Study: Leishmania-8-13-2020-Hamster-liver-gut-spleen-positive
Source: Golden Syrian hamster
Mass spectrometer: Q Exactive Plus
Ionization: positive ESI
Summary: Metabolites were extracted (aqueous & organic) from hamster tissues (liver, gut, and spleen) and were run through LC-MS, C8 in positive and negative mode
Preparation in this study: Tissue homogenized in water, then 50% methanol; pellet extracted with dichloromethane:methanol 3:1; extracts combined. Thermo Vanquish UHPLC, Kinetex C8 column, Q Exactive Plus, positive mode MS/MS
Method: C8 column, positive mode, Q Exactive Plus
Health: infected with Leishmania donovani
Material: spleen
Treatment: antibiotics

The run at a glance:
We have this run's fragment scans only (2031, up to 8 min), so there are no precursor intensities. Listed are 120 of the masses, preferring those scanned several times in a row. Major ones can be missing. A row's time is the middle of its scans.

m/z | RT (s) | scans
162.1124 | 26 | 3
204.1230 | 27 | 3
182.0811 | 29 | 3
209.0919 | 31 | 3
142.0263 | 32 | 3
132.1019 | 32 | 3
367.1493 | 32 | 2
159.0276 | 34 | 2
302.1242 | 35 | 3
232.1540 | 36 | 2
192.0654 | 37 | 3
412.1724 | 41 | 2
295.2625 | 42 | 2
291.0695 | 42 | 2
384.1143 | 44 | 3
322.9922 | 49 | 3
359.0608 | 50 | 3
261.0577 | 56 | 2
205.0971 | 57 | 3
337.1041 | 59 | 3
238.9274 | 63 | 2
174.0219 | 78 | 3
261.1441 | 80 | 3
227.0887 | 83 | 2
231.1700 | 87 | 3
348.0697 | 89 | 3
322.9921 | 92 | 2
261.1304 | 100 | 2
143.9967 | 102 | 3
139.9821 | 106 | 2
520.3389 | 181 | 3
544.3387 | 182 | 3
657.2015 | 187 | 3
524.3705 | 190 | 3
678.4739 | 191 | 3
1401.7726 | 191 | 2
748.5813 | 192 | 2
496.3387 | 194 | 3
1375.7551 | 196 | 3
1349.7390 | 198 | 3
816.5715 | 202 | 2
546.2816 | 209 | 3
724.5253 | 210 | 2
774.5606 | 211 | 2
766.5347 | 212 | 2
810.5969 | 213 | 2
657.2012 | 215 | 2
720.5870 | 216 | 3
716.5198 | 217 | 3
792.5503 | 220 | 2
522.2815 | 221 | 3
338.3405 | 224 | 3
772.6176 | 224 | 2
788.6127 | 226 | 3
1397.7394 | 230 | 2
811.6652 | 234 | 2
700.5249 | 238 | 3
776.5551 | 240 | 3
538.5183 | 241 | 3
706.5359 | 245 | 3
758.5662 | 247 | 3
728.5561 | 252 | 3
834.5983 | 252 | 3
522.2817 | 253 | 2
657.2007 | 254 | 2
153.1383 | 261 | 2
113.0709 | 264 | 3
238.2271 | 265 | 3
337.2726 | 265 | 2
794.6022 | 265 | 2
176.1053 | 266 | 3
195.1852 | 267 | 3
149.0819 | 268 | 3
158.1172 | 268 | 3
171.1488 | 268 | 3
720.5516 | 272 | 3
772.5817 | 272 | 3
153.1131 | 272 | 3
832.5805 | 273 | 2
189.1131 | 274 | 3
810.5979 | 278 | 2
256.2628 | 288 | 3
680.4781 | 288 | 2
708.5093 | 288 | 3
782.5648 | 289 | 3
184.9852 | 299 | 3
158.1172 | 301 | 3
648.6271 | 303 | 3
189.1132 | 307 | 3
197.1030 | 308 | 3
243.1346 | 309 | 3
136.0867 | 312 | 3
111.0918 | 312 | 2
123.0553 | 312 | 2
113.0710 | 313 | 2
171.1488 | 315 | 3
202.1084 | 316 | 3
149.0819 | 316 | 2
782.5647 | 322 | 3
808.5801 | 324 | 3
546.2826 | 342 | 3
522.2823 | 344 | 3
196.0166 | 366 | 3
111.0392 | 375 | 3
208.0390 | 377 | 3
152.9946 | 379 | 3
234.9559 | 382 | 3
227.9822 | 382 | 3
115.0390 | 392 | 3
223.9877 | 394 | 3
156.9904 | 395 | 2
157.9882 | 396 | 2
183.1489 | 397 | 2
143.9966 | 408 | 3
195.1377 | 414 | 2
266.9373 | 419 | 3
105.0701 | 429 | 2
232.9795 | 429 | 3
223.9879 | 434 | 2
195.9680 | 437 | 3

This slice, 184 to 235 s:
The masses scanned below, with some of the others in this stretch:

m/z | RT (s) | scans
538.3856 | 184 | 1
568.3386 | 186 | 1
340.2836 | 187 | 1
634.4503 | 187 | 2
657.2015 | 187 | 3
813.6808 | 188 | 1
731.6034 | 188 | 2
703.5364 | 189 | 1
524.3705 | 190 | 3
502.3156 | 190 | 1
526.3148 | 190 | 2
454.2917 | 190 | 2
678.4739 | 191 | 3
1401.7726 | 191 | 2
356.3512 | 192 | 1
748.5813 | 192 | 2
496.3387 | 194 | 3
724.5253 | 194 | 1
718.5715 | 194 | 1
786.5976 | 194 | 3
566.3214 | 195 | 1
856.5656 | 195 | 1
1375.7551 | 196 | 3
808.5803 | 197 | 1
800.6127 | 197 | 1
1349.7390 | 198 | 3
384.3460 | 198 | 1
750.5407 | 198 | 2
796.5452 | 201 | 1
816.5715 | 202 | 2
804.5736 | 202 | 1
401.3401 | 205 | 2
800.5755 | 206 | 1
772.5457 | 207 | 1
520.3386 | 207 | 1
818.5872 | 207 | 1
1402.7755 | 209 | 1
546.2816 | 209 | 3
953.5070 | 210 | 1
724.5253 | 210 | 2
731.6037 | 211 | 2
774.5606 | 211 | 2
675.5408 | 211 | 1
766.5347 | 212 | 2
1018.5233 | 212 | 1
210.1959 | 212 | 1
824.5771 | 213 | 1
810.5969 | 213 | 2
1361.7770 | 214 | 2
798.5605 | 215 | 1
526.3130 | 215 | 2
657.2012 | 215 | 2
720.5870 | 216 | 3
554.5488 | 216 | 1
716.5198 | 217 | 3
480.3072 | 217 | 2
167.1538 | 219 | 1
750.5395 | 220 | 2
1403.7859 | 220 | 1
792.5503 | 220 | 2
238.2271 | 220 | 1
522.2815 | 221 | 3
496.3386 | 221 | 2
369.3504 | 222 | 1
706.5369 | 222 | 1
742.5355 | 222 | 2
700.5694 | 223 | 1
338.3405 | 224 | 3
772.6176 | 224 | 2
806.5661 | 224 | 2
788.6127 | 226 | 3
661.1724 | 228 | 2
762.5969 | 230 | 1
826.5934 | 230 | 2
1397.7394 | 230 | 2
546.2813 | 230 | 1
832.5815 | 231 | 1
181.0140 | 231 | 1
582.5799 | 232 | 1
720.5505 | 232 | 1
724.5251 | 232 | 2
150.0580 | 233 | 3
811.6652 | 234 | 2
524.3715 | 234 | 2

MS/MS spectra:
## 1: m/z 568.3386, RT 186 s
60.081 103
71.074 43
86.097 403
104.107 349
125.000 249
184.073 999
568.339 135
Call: lysophosphatidylcholine; LPC 22:6; C30H50NO7P; [M+H]+.
Fragment ions: 60.081: C3H10N+; 86.097: C5H12N+; 104.107: C5H14NO+; 125.000: C2H6O4P+; 184.073: C5H15NO4P+; 568.339: precursor

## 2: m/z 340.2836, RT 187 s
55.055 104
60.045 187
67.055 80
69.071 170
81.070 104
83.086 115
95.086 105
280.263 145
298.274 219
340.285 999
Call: Likely formula C20H37NO3 ([M+H]+, ion C20H38NO3+). Class: Fatty Acyls.
Fragment ions: 55.055: C4H7+; 60.045: C2H6NO+; 67.055: C5H7+; 69.071: C5H9+; 81.070: C6H9+; 83.086: C6H11+; 95.086: C7H11+; 280.263: C18H34NO+; 298.274: C18H36NO2+; 340.285: precursor

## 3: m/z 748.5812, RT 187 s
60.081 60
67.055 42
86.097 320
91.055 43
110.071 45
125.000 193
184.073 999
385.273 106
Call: Lipid: PC 33:0 (C41H82NO8P, [M+H]+).
Fragment ions: 60.081: C3H10N+; 67.055: C5H7+; 86.097: C5H12N+; 91.055: C7H7+; 125.000: C2H6O4P+; 184.073: C5H15NO4P+

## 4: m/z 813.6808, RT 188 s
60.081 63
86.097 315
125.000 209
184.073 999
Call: [M+H]+ of SM 42:2;O2, C47H93N2O6P (rule-based lipid annotation). Only the total of carbons and double bonds is known.
Fragment ions: 60.081: C3H10N+; 86.097: C5H12N+; 125.000: C2H6O4P+; 184.073: C5H15NO4P+

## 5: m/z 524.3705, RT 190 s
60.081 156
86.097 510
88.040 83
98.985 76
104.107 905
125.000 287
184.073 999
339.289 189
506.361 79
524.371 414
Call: Level 3: LPC 18:0 | C26H54NO7P | [M+H]+.
Fragment ions: 60.081: C3H10N+; 86.097: C5H12N+; 88.040: C3H6NO2+; 98.985: H4O4P+; 104.107: C5H14NO+; 125.000: C2H6O4P+; 184.073: C5H15NO4P+; 339.289: C21H39O3+; 506.361: C26H53NO6P+; 524.371: precursor

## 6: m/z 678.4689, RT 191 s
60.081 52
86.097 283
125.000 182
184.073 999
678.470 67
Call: The ion is C35H69NO9P+. Class: Glycerophospholipids.
Fragment ions: 60.081: C3H10N+; 86.097: C5H12N+; 125.000: C2H6O4P+; 184.073: C5H15NO4P+; 678.470: precursor

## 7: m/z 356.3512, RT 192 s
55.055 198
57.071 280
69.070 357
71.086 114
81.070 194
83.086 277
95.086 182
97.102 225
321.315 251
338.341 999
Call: The ion is C22H46NO2+. Class: Fatty Acyls.
Fragment ions: 55.055: C4H7+; 57.071: C4H9+; 69.070: C5H9+; 71.086: C5H11+; 81.070: C6H9+; 83.086: C6H11+; 95.086: C7H11+; 97.102: C7H13+; 321.315: C22H41O+; 338.341: C22H44NO+

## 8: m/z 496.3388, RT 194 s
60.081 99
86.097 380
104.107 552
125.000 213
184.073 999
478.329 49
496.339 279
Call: [M+H]+ of LPC 16:0, C24H50NO7P (rule-based lipid annotation). The spectrum gives chain length, not branching or attachment site.
Fragment ions: 60.081: C3H10N+; 86.097: C5H12N+; 104.107: C5H14NO+; 125.000: C2H6O4P+; 184.073: C5H15NO4P+; 478.329: C24H49NO6P+; 496.339: precursor

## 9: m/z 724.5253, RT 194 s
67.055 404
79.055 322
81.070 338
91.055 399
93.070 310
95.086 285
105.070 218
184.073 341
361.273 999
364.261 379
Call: The ion is C41H75NO7P+. Class: Glycerophospholipids.
Fragment ions: 67.055: C5H7+; 79.055: C6H7+; 81.070: C6H9+; 91.055: C7H7+; 93.070: C7H9+; 95.086: C7H11+; 105.070: C8H9+; 184.073: C5H15NO4P+; 361.273: C23H37O3+; 364.261: C18H39NO4P+

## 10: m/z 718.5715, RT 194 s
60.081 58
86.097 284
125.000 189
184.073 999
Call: ether phosphatidylcholine; PC O-32:1; C40H80NO7P; [M+H]+. Only the total of carbons and double bonds is known.
Fragment ions: 60.081: C3H10N+; 86.097: C5H12N+; 125.000: C2H6O4P+; 184.073: C5H15NO4P+

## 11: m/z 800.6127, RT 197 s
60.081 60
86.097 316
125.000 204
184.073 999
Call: The ion is C45H87NO8P+. Class: Glycerophospholipids.
Fragment ions: 60.081: C3H10N+; 86.097: C5H12N+; 125.000: C2H6O4P+; 184.073: C5H15NO4P+

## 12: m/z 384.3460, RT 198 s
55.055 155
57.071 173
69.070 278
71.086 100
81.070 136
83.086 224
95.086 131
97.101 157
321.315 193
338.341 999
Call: Likely formula C23H45NO3 ([M+H]+, ion C23H46NO3+). Class: Fatty Acyls.
Fragment ions: 55.055: C4H7+; 57.071: C4H9+; 69.070: C5H9+; 71.086: C5H11+; 81.070: C6H9+; 83.086: C6H11+; 95.086: C7H11+; 97.101: C7H13+; 321.315: C22H41O+; 338.341: C22H44NO+

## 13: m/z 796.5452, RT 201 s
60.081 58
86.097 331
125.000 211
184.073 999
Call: The ion is C42H80NNaO9P+. Class: Glycerophospholipids. Another ion of the same compound would help confirm this.
Fragment ions: 60.081: C3H10N+; 86.097: C5H12N+

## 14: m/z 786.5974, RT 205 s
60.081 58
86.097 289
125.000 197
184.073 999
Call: PC 36:2, C44H84NO8P, [M+H]+; phosphatidylcholine by its class-specific fragments.
Fragment ions: 60.081: C3H10N+; 86.097: C5H12N+; 125.000: C2H6O4P+; 184.073: C5H15NO4P+

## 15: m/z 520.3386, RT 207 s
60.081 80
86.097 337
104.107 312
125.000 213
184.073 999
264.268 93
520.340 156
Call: lysophosphatidylcholine; LPC 18:2; C26H50NO7P; [M+H]+.
Fragment ions: 60.081: C3H10N+; 86.097: C5H12N+; 104.107: C5H14NO+; 125.000: C2H6O4P+; 184.073: C5H15NO4P+; 264.268: C18H34N+; 520.340: precursor

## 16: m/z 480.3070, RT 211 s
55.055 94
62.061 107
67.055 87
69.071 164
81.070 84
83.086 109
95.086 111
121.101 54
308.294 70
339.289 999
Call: Fragments are those of a lysophosphatidylethanolamine. Mass fits LPE 18:1, C23H46NO7P, as [M+H]+.
Fragment ions: 55.055: C4H7+; 62.061: C2H8NO+; 67.055: C5H7+; 69.071: C5H9+; 81.070: C6H9+; 83.086: C6H11+; 95.086: C7H11+; 121.101: C9H13+; 308.294: C20H38NO+; 339.289: C21H39O3+

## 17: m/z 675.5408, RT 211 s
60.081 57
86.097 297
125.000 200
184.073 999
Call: Fragments are those of a sphingomyelin. Mass fits SM 32:1;O2, C37H75N2O6P, as [M+H]+.
Fragment ions: 60.081: C3H10N+; 86.097: C5H12N+; 125.000: C2H6O4P+; 184.073: C5H15NO4P+

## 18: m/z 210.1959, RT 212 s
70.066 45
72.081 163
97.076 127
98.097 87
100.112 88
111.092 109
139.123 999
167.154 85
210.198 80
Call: The ion is C12H24N3+.
Fragment ions: 70.066: C4H8N+; 72.081: C4H10N+; 97.076: C5H9N2+; 98.097: C6H12N+; 100.112: C6H14N+; 111.092: C6H11N2+; 139.123: C8H15N2+; 167.154: C10H19N2+; 210.198: precursor

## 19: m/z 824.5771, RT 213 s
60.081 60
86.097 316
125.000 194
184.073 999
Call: Lipid PC 38:5;O (C46H82NO9P, [M+H]+); chains and positions are not fixed.
Fragment ions: 60.081: C3H10N+; 86.097: C5H12N+; 125.000: C2H6O4P+; 184.073: C5H15NO4P+

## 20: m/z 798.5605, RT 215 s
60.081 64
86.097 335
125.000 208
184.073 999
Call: Lipid PC 36:4;O (C44H80NO9P, [M+H]+); chains and positions are not fixed.
Fragment ions: 60.081: C3H10N+; 86.097: C5H12N+; 125.000: C2H6O4P+; 184.073: C5H15NO4P+

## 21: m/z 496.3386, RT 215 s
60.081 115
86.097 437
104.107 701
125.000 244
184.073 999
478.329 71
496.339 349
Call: [M+H]+ of LPC 16:0, C24H50NO7P (rule-based lipid annotation).
Fragment ions: 60.081: C3H10N+; 86.097: C5H12N+; 104.107: C5H14NO+; 125.000: C2H6O4P+; 184.073: C5H15NO4P+; 478.329: C24H49NO6P+; 496.339: precursor

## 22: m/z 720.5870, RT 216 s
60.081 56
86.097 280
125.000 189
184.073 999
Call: Lipid: PC O-32:0 (C40H82NO7P, [M+H]+).
Fragment ions: 60.081: C3H10N+; 86.097: C5H12N+; 125.000: C2H6O4P+; 184.073: C5H15NO4P+

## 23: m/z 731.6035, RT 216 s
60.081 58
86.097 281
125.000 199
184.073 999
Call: sphingomyelin; SM 36:1;O2; C41H83N2O6P; [M+H]+.
Fragment ions: 60.081: C3H10N+; 86.097: C5H12N+; 125.000: C2H6O4P+; 184.073: C5H15NO4P+

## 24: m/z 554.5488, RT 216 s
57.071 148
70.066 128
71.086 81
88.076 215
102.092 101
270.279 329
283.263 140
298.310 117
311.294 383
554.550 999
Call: The ion is C35H72NO3+.
Fragment ions: 57.071: C4H9+; 71.086: C5H11+; 270.279: C17H36NO+; 283.263: C18H35O2+; 298.310: C19H40NO+; 311.294: C20H39O2+; 554.550: precursor

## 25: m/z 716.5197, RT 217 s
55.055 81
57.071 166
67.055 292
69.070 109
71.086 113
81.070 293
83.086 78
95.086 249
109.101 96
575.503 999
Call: The ion is C39H75NO8P+. Class: Glycerophospholipids.
Fragment ions: 55.055: C4H7+; 57.071: C4H9+; 67.055: C5H7+; 69.070: C5H9+; 71.086: C5H11+; 81.070: C6H9+; 83.086: C6H11+; 95.086: C7H11+; 109.101: C8H13+; 575.503: C37H67O4+

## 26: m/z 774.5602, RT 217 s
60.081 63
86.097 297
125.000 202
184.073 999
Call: The ion is C42H81NO9P+. Class: Glycerophospholipids.
Fragment ions: 60.081: C3H10N+; 86.097: C5H12N+; 125.000: C2H6O4P+; 184.073: C5H15NO4P+

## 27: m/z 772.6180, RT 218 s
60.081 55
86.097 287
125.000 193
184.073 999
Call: ether phosphatidylcholine; PC O-36:2; C44H86NO7P; [M+H]+.
Fragment ions: 60.081: C3H10N+; 86.097: C5H12N+; 125.000: C2H6O4P+; 184.073: C5H15NO4P+

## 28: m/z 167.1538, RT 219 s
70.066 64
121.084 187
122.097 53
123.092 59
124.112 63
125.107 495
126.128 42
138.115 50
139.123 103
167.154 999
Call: The ion is C10H19N2+.
Fragment ions: 70.066: C4H8N+; 122.097: C8H12N+; 124.112: C8H14N+; 125.107: C7H13N2+; 126.128: C8H16N+; 139.123: C8H15N2+; 167.154: precursor

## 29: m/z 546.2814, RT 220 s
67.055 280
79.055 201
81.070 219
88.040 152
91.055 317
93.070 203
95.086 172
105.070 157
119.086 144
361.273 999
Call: Lipid LPS 20:4 (C26H44NO9P, [M+H]+); chains and positions are not fixed.
Fragment ions: 67.055: C5H7+; 79.055: C6H7+; 81.070: C6H9+; 88.040: C3H6NO2+; 91.055: C7H7+; 93.070: C7H9+; 95.086: C7H11+; 105.070: C8H9+; 119.086: C9H11+; 361.273: C23H37O3+

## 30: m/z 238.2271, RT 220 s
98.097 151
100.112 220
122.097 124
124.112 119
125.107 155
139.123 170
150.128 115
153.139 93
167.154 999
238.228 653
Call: The ion is C14H28N3+.
Fragment ions: 98.097: C6H12N+; 100.112: C6H14N+; 122.097: C8H12N+; 124.112: C8H14N+; 125.107: C7H13N2+; 139.123: C8H15N2+; 150.128: C10H16N+; 153.139: C9H17N2+; 167.154: C10H19N2+; 238.228: precursor

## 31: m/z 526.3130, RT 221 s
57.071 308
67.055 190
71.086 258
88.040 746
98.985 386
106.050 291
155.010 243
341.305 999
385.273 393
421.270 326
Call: Lipid LPS 18:0 (C24H48NO9P, [M+H]+); chains and positions are not fixed.
Fragment ions: 57.071: C4H9+; 67.055: C5H7+; 71.086: C5H11+; 88.040: C3H6NO2+; 98.985: H4O4P+; 106.050: C3H8NO3+; 155.010: C3H8O5P+; 341.305: C21H41O3+; 385.273: C18H42O6P+; 421.270: C21H42O6P+

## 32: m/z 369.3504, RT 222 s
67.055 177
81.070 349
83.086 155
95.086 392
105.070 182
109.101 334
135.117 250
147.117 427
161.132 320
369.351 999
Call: The ion is C27H45+. Class: Steroids and steroid derivatives.
Fragment ions: 67.055: C5H7+; 81.070: C6H9+; 83.086: C6H11+; 95.086: C7H11+; 105.070: C8H9+; 109.101: C8H13+; 135.117: C10H15+; 147.117: C11H15+; 161.132: C12H17+; 369.351: precursor

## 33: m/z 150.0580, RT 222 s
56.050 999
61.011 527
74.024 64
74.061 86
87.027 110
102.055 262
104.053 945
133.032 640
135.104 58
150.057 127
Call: [M+H]+, C5H11NO2S, CSCCC(N)C(=O)O, Methionine [level 2]. Compound class: Organic acids and derivatives / Carboxylic acids and derivatives.
Fragment ions: 56.050: C3H6N+; 61.011: C2H5S+; 74.024: C2H4NO2+; 74.061: C3H8NO+; 87.027: C4H7S+; 102.055: C4H8NO2+; 104.053: C4H10NS+; 133.032: C5H9O2S+

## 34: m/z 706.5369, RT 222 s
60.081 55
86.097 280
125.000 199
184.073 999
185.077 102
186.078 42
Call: Level 3: PC 30:0 | C38H76NO8P | [M+H]+. Sum composition; the individual chains are not resolved.
Fragment ions: 60.081: C3H10N+; 86.097: C5H12N+; 125.000: C2H6O4P+; 184.073: C5H15NO4P+

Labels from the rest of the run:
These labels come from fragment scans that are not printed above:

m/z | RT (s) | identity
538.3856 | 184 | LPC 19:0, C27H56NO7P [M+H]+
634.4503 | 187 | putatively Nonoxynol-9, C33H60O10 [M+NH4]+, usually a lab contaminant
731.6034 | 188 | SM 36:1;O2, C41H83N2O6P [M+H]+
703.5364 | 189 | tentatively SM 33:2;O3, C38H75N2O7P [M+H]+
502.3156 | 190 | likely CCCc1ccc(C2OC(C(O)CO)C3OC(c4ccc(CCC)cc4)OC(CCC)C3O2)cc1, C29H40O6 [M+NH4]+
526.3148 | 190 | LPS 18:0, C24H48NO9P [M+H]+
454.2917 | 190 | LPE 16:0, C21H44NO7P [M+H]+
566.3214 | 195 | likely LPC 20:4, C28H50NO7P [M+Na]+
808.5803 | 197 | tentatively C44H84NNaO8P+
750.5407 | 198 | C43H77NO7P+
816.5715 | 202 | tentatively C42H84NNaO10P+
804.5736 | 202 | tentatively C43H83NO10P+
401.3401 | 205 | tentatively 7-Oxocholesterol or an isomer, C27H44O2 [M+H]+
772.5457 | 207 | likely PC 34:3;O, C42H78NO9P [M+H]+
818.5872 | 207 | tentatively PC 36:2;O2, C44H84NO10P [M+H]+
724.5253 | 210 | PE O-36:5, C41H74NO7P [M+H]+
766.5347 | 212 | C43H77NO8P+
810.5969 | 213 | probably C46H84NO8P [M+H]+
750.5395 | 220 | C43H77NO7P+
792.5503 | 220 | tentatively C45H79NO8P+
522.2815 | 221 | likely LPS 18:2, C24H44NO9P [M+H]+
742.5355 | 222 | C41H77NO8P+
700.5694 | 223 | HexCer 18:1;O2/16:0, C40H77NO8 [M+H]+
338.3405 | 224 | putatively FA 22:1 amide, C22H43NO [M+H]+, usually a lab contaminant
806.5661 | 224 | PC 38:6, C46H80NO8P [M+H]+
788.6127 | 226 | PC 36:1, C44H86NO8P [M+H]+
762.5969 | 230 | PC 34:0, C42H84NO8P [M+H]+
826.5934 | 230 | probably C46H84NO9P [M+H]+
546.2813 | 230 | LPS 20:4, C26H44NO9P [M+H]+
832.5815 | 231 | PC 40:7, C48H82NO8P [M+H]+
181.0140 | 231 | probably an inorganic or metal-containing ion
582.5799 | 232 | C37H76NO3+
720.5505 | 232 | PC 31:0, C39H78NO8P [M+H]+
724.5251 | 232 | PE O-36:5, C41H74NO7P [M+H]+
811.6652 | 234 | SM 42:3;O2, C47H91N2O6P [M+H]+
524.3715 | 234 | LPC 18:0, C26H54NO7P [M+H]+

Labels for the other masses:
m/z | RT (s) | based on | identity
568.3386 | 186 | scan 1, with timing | LPC 22:6, C30H50NO7P [M+H]+, though it may just be [M+2Na-H]+ of the molecule that gives 524.3705 (LPC 18:0)
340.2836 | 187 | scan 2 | probably C20H37NO3 [M+H]+
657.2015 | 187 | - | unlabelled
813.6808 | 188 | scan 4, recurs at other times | SM 42:2;O2, C47H93N2O6P [M+H]+ (perhaps background, or a peak's tail)
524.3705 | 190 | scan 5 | LPC 18:0, C26H54NO7P [M+H]+
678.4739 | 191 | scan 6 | C35H69NO9P+, in a PEG-type series, so probably a contaminant
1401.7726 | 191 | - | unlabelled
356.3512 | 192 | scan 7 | C22H46NO2+
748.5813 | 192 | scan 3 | PC 33:0, C41H82NO8P [M+H]+
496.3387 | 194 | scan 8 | LPC 16:0, C24H50NO7P [M+H]+
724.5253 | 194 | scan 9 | C41H75NO7P+
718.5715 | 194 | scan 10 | PC O-32:1, C40H80NO7P [M+H]+
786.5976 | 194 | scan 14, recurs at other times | PC 36:2, C44H84NO8P [M+H]+ (perhaps background, or a peak's tail)
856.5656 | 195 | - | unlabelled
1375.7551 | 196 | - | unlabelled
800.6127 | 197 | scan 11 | C45H87NO8P+
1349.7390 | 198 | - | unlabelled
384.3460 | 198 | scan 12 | probably C23H45NO3 [M+H]+
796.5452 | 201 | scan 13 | probably C42H80NNaO9P+
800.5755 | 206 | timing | probably [M+H-H2O]+ of the molecule that gives 818.5872 (tentatively PC 36:2;O2)
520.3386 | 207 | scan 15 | LPC 18:2, C26H50NO7P [M+H]+
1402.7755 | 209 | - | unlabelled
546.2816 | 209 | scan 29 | LPS 20:4, C26H44NO9P [M+H]+
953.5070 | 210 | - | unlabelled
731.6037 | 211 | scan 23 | SM 36:1;O2, C41H83N2O6P [M+H]+
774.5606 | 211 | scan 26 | C42H81NO9P+
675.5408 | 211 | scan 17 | SM 32:1;O2, C37H75N2O6P [M+H]+
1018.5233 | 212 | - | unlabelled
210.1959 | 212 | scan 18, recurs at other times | C12H24N3+ (perhaps background, or a peak's tail)
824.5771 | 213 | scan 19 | PC 38:5;O, C46H82NO9P [M+H]+
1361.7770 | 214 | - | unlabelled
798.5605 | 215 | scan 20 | PC 36:4;O, C44H80NO9P [M+H]+
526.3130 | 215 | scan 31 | LPS 18:0, C24H48NO9P [M+H]+
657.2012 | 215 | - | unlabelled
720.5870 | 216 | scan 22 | PC O-32:0, C40H82NO7P [M+H]+
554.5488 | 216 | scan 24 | C35H72NO3+
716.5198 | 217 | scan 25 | C39H75NO8P+
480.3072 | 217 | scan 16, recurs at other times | LPE 18:1, C23H46NO7P [M+H]+ (perhaps background, or a peak's tail)
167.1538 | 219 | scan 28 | C10H19N2+
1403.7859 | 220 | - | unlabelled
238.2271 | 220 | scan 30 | C14H28N3+
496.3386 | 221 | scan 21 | LPC 16:0, C24H50NO7P [M+H]+
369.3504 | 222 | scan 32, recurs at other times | C27H45+ (perhaps background, or a peak's tail)
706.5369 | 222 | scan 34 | PC 30:0, C38H76NO8P [M+H]+
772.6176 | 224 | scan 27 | PC O-36:2, C44H86NO7P [M+H]+
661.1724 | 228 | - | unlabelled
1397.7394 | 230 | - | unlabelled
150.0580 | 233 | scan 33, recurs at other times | putatively Methionine, C5H11NO2S [M+H]+ (perhaps background, or a peak's tail)

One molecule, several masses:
- At 207 s, 2 masses probably come from one molecule, tentatively PC 36:2;O2 (C44H84NO10P): 818.5872 [M+H]+ and 800.5755 [M+H-H2O]+.